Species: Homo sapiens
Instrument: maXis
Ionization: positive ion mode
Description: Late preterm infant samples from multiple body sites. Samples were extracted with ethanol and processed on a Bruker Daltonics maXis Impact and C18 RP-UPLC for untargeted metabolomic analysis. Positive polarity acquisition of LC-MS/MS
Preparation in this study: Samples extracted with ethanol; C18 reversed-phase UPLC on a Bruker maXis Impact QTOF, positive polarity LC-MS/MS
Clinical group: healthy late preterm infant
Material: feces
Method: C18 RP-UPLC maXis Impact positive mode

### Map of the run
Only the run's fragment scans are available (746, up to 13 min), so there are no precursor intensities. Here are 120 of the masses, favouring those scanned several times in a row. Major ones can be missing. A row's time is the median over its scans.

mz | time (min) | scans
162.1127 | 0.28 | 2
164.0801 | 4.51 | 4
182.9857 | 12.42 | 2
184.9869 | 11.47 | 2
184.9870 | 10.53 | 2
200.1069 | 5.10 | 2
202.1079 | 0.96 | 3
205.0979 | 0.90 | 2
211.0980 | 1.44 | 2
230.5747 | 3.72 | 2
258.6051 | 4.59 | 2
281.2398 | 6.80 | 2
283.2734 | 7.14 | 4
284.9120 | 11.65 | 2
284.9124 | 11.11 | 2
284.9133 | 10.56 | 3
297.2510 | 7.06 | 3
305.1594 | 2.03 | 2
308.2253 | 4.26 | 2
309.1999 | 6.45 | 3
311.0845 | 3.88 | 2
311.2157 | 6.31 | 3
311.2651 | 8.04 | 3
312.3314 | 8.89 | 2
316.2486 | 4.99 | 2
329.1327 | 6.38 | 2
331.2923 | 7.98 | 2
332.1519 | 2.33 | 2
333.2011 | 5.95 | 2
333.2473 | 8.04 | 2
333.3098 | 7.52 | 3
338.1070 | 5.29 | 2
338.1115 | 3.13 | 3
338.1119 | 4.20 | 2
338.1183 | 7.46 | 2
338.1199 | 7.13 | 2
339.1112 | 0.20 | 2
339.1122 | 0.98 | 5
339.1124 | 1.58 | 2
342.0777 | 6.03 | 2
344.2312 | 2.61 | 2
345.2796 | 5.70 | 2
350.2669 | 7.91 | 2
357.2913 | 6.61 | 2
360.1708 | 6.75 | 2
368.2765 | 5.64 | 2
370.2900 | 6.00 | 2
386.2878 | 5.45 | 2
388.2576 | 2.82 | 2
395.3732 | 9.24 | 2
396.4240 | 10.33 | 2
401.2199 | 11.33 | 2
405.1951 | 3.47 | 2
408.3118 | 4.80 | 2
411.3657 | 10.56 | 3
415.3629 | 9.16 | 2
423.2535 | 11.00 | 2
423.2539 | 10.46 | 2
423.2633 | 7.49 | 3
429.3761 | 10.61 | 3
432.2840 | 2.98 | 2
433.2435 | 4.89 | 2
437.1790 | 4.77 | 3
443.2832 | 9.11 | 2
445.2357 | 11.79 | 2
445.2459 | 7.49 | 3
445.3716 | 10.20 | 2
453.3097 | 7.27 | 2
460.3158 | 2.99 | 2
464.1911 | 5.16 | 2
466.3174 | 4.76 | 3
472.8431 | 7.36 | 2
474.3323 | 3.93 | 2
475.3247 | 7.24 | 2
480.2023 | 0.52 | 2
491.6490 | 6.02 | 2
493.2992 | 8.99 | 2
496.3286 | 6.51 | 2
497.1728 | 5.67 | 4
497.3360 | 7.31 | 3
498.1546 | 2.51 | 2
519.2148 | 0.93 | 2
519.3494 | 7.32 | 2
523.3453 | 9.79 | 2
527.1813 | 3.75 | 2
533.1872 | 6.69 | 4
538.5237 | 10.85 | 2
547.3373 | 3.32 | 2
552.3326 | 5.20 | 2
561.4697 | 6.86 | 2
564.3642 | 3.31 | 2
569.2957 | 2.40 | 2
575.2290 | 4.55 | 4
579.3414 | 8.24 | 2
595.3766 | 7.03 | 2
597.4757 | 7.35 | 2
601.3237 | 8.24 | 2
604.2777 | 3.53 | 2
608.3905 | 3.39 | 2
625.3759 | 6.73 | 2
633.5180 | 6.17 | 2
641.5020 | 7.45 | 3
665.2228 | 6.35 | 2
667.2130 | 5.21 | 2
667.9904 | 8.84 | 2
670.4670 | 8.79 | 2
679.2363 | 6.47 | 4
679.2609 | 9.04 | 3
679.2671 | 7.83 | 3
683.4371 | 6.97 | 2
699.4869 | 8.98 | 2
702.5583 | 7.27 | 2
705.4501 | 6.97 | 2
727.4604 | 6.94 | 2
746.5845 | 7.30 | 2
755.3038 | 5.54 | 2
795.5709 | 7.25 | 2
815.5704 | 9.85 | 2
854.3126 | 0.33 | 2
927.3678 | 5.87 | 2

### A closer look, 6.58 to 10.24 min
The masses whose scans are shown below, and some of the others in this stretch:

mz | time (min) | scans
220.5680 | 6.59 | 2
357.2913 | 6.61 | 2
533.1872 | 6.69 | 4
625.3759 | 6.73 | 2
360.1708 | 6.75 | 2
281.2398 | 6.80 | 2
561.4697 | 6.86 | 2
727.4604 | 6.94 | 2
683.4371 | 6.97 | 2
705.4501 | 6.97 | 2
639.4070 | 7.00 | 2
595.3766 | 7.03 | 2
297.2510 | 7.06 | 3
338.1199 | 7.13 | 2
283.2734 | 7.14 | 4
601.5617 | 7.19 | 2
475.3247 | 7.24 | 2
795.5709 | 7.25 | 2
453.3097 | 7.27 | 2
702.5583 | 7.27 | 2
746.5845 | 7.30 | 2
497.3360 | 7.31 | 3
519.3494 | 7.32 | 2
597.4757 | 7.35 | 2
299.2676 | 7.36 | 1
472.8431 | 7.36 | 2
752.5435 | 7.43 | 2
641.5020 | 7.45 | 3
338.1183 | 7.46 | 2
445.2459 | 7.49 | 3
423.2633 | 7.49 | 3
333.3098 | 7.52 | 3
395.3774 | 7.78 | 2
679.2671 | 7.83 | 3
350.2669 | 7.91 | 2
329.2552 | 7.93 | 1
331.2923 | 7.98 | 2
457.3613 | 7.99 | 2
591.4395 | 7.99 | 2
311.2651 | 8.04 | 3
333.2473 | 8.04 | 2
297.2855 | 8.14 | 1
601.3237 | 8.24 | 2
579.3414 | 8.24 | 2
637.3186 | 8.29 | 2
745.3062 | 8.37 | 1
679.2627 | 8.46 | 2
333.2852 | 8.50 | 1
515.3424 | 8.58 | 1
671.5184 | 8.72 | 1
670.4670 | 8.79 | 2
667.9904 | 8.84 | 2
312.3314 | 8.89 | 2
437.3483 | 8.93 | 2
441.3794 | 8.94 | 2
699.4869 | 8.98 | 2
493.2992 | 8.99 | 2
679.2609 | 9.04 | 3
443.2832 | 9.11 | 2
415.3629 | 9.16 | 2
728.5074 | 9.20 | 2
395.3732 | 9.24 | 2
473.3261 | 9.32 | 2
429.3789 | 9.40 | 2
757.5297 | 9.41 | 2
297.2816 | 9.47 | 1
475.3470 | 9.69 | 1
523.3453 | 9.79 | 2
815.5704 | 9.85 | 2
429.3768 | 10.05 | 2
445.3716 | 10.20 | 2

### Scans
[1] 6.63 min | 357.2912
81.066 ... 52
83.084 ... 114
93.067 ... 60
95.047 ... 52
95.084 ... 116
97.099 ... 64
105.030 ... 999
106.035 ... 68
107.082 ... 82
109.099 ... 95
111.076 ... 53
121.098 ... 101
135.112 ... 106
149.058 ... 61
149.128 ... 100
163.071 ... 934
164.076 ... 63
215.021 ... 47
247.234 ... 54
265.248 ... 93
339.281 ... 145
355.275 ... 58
Neutral losses: H2O to 339.281. By mass alone: 83.084 C6H11+. No confident formula. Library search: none.

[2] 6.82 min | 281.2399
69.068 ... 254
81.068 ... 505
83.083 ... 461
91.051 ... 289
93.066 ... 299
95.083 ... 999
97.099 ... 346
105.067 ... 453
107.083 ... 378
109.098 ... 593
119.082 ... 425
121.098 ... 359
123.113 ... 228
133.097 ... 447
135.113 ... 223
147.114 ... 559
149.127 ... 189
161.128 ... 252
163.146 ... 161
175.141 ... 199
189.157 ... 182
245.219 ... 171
Neutral losses: 2 H2O to 245.219. By mass alone: 69.068 C5H9+. No confident formula. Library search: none.

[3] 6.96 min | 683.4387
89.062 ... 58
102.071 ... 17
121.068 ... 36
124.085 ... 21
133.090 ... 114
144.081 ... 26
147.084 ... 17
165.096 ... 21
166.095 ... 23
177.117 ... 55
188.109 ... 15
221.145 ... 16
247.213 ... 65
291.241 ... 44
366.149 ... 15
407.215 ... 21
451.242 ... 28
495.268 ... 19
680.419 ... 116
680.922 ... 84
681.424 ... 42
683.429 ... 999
Ion formula probably C35H64NaO11+. This scan alone may not settle the call.

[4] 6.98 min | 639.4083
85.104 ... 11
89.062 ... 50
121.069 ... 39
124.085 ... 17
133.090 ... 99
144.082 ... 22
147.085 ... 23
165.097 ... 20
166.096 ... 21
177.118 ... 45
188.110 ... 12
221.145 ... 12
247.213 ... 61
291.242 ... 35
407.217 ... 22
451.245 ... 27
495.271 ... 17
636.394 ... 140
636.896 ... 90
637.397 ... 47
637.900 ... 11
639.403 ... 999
Ion formula probably C33H60NaO10+. This scan alone may not settle the call.

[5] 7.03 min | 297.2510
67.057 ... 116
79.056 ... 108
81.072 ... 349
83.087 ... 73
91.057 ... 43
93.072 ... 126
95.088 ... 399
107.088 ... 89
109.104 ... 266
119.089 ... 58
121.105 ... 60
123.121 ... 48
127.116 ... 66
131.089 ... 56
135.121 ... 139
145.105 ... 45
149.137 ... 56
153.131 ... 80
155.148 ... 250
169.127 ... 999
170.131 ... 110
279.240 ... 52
By mass alone: 83.087 C6H11+, 81.072 C6H9+, 79.056 C6H7+. No confident formula. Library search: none.

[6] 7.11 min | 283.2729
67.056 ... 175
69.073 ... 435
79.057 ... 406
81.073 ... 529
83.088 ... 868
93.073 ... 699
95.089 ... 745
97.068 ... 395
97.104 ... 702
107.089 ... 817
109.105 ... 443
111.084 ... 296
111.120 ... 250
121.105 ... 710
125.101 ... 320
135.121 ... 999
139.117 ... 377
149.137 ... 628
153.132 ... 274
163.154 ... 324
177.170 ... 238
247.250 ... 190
Neutral losses: 2 H2O to 247.250. No confident formula. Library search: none.

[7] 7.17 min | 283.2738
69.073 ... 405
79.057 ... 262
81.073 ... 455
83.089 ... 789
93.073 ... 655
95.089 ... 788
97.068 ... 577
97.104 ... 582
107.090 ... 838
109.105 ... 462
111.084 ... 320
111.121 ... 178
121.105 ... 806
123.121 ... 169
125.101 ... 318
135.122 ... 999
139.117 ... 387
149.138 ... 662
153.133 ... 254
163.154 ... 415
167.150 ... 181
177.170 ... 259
No confident formula. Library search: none.

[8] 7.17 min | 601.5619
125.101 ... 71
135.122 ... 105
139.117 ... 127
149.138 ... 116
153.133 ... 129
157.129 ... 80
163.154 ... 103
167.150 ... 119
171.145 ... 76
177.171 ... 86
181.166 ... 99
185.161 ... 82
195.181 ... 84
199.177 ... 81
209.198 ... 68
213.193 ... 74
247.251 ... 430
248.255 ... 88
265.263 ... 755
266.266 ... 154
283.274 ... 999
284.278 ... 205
By mass alone: 163.154 C6H19N4O+, 149.138 C5H17N4O+. No confident formula. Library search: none.

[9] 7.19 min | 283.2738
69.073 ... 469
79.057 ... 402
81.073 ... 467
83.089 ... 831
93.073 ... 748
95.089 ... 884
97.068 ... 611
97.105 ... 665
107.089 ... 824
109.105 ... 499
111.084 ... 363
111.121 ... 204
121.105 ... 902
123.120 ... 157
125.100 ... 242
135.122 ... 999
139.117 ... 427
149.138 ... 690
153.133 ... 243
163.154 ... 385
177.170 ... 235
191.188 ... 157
No confident formula. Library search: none.

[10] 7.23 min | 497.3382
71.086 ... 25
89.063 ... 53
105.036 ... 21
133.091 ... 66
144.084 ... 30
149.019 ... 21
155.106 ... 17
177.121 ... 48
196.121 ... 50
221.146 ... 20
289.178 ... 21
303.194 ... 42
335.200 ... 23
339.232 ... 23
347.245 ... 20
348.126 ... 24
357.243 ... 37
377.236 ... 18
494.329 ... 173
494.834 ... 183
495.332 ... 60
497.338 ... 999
By mass alone: 71.086 C5H11+. No confident formula. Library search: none.

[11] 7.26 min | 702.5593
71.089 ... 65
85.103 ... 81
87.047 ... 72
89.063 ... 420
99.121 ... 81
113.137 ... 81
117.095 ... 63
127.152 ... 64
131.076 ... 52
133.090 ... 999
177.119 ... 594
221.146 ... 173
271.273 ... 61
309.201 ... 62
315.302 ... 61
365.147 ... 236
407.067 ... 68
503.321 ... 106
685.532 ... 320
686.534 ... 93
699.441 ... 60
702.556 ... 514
Neutral losses: NH3 to 685.532. By mass alone: 85.103 C6H13+. No confident formula. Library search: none.

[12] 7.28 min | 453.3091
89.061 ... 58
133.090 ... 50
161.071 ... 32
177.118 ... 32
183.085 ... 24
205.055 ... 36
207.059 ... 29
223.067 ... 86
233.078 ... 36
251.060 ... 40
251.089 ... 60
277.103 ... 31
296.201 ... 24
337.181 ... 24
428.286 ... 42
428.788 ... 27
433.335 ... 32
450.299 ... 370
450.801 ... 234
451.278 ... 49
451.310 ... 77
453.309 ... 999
By mass alone: 89.061 C4H9O2+. Often a marker: 89.061 (polyethylene glycol unit); isomers are possible. No confident formula. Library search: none.

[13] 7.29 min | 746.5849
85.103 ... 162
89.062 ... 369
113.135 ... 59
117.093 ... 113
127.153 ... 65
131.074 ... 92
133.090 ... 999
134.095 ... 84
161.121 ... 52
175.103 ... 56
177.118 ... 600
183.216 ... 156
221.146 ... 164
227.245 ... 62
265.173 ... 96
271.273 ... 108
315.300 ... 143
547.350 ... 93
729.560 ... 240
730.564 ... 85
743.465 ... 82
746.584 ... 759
Neutral losses: NH3 to 729.560. By mass alone: 85.103 C6H13+. No confident formula. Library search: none.

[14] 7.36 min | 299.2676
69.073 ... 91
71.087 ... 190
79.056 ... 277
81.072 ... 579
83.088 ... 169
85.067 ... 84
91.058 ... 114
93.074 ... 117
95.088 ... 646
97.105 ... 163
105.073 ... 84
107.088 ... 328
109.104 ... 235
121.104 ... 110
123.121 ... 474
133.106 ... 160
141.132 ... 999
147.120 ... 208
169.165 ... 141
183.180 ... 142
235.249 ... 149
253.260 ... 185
Neutral losses: CH2O2 to 253.260, CH2O2 + H2O to 235.249. By mass alone: 85.067 C5H9O+, 71.087 C5H11+. No confident formula. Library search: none.

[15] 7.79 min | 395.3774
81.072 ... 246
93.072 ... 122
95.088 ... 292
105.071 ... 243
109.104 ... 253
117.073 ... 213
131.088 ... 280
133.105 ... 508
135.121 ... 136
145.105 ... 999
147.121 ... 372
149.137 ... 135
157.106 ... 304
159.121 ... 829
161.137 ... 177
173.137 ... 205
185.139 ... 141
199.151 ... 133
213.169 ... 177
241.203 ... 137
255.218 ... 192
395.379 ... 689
By mass alone: 93.072 C7H9+, 81.072 C6H9+. No confident formula. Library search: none.

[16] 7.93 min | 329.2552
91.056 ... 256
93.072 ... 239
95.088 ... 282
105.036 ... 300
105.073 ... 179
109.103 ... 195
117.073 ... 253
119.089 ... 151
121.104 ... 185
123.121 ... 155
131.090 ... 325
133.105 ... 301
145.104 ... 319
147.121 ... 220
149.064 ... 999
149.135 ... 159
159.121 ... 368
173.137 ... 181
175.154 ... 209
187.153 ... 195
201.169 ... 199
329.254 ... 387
By mass alone: 109.103 C8H13+, 93.072 C7H9+. No confident formula. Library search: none.

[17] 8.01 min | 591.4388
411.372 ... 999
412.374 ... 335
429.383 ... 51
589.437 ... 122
Neutral losses: C6H12O6 to 411.372. Ranked ion formulas (unconfirmed): C34H59N2O6+, score 0.09. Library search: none.

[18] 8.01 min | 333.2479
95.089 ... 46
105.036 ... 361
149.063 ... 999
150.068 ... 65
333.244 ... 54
Ranked ion formulas (unconfirmed): C18H37O3S+, score 0.60. If right, neutral C18H36O3S, [M+H]+. Assuming C18H37O3S+: peaks explained: 149.063 C6H13O2S+, 105.036 C4H9OS+. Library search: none.

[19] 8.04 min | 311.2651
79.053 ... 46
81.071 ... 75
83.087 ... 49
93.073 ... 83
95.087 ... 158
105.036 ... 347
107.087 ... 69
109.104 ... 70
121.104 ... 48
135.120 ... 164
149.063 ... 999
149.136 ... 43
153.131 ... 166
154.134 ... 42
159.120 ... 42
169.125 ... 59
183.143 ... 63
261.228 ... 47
By mass alone: 107.087 C8H11+, 95.087 C7H11+, 81.071 C6H9+. No confident formula. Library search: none.

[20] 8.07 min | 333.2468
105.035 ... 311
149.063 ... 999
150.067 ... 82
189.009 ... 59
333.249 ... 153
Ranked ion formulas (unconfirmed): C18H37O3S+, score 0.25. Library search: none.

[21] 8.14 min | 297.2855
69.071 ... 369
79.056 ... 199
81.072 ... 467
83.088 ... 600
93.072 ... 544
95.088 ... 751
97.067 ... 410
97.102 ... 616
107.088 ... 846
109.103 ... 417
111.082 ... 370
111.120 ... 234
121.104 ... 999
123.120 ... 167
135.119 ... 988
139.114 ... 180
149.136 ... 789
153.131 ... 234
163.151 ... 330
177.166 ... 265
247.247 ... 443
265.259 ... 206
Neutral losses: CH4O to 265.259. By mass alone: 97.102 C7H13+, 97.067 C6H9O+, 95.088 C7H11+, 93.072 C7H9+, 83.088 C6H11+, 81.072 C6H9+, 79.056 C6H7+, 69.071 C5H9+. No confident formula. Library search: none.

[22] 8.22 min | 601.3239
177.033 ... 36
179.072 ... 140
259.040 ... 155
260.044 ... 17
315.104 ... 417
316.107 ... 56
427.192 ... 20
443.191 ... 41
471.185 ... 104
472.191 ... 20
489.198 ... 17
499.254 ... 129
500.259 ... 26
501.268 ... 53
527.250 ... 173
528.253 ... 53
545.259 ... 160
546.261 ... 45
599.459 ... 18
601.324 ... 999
Neutral losses: C4H8 to 545.259. Ranked ion formulas (unconfirmed): C30H49O12+, score 0.33. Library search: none.

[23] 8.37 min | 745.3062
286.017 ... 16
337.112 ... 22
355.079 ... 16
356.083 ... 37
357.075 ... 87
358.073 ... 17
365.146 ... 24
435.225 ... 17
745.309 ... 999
Ranked ion formulas (unconfirmed): C38H49O15+, score 0.17; C33H49N2O17+, score 0.10. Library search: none.

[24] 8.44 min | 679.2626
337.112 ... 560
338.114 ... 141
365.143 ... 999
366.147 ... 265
Ranked ion formulas (unconfirmed): C33H43O15+, score 0.38. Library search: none.

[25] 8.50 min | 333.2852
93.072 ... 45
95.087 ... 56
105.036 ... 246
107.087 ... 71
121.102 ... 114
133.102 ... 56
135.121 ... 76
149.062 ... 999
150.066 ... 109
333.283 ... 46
By mass alone: 121.102 C9H13+, 107.087 C8H11+, 95.087 C7H11+. No confident formula. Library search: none.

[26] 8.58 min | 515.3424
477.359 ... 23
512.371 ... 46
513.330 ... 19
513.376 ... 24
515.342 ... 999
Composition C29H48NaO6+; not identified further. This ion alone may not settle the call.

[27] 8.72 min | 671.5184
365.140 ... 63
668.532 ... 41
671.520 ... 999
Ion formula probably C37H72N2O6P+. This scan alone may not settle the call.

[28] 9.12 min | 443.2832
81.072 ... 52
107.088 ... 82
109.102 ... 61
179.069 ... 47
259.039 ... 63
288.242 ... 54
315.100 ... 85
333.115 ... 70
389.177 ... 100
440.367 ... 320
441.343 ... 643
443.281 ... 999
By mass alone: 109.102 C8H13+, 81.072 C6H9+. No confident formula. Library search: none.

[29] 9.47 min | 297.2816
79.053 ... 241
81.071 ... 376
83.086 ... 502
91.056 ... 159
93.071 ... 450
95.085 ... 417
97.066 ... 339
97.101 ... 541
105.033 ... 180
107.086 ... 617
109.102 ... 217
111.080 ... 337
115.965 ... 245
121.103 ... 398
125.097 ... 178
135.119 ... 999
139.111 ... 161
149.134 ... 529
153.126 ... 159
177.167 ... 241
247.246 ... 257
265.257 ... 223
Likely formula C19H36O2 ([M+H]+, ion C19H37O2+). Class: Fatty Acyls.
Peak formulas, by exact mass:
- 79.053: C6H7+
- 81.071: C6H9+
- 83.086: C6H11+
- 91.056: C7H7+
- 93.071: C7H9+
- 95.085: C7H11+
- 97.066: C6H9O+
- 97.101: C7H13+
- 107.086: C8H11+
- 109.102: C8H13+
- 111.080: C7H11O+
- 121.103: C9H13+
- 125.097: C8H13O+
- 135.119: C10H15+
- 139.111: C9H15O+
- 149.134: C11H17+
- 153.126: C10H17O+

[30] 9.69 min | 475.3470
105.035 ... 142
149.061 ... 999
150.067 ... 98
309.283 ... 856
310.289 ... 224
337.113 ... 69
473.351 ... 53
Tentatively 2-[2-[(Z)-octadec-9-enoyl]oxyethoxy]ethyl benzoate, CCCCCCCCC=CCCCCCCCC(=O)OCCOCCOC(=O)c1ccccc1 or a related isomer (C29H46O5, [M+H]+). Class: Benzene and substituted derivatives.
Peak formulas, by exact mass:
- 105.035: C7H5O+
- 149.061: C9H9O2+
- 309.283: C20H37O2+

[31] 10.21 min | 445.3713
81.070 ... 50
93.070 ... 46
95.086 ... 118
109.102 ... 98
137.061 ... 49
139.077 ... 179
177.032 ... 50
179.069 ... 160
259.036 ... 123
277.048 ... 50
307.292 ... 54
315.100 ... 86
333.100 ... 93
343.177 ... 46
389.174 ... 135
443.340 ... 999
Ion formula probably C29H49O3+. This scan alone may not settle the call. Some main peaks are unassigned, so the spectrum may be mixed.

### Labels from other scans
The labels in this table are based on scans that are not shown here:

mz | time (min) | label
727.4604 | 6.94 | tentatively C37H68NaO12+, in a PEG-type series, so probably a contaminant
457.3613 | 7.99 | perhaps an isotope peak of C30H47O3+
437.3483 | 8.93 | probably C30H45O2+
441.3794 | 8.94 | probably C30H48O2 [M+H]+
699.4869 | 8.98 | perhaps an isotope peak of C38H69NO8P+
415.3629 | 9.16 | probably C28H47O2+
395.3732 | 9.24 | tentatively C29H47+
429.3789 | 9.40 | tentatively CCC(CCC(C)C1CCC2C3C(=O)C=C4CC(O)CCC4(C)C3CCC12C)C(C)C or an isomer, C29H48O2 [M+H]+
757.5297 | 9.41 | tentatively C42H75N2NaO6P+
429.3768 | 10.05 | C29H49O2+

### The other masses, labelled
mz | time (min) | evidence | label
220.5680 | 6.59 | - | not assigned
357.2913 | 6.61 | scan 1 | not assigned
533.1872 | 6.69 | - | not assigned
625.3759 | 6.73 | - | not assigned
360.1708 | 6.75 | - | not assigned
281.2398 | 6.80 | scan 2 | not assigned
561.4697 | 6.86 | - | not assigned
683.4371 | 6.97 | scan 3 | tentatively C35H64NaO11+, in a PEG-type series, so probably a contaminant
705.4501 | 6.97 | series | probably a PEG-type polymer or detergent, one of a series with steps of C2H4O
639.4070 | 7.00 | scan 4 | tentatively C33H60NaO10+, in a PEG-type series, so probably a contaminant
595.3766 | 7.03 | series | probably a PEG-type polymer or detergent, one of a series with steps of C2H4O
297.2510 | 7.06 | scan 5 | not assigned
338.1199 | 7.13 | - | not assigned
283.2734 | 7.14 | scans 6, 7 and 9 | not assigned
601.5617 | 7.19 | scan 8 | not assigned
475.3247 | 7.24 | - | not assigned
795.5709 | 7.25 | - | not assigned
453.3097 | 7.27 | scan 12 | not assigned
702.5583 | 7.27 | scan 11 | not assigned
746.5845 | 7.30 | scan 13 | not assigned
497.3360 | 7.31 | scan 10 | not assigned
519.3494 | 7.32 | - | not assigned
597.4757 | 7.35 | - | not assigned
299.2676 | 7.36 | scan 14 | not assigned
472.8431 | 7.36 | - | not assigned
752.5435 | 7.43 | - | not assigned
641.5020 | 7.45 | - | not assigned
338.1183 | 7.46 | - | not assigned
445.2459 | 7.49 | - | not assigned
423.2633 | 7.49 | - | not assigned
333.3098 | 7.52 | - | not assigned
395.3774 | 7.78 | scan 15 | not assigned
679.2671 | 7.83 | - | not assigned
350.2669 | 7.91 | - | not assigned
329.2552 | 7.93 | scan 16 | not assigned
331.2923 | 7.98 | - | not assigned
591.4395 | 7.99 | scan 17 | not assigned
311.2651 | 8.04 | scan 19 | not assigned
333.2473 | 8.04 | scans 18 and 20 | not assigned
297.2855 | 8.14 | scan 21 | not assigned
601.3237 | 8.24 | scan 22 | not assigned
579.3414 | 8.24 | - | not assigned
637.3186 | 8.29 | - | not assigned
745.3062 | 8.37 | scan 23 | not assigned
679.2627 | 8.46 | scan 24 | not assigned
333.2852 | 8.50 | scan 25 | not assigned
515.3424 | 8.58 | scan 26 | probably C29H48NaO6+
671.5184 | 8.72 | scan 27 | tentatively C37H72N2O6P+
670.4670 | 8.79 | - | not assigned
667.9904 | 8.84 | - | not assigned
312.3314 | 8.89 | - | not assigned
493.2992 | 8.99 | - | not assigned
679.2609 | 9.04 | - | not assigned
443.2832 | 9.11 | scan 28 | not assigned
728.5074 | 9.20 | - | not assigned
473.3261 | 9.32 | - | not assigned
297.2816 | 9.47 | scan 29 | probably C19H36O2 [M+H]+
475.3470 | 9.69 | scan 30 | tentatively 2-[2-[(Z)-octadec-9-enoyl]oxyethoxy]ethyl benzoate or an isomer, C29H46O5 [M+H]+, usually a lab contaminant
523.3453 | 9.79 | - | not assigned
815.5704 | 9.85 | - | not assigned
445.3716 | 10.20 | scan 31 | tentatively C29H49O3+ (the spectrum may be mixed)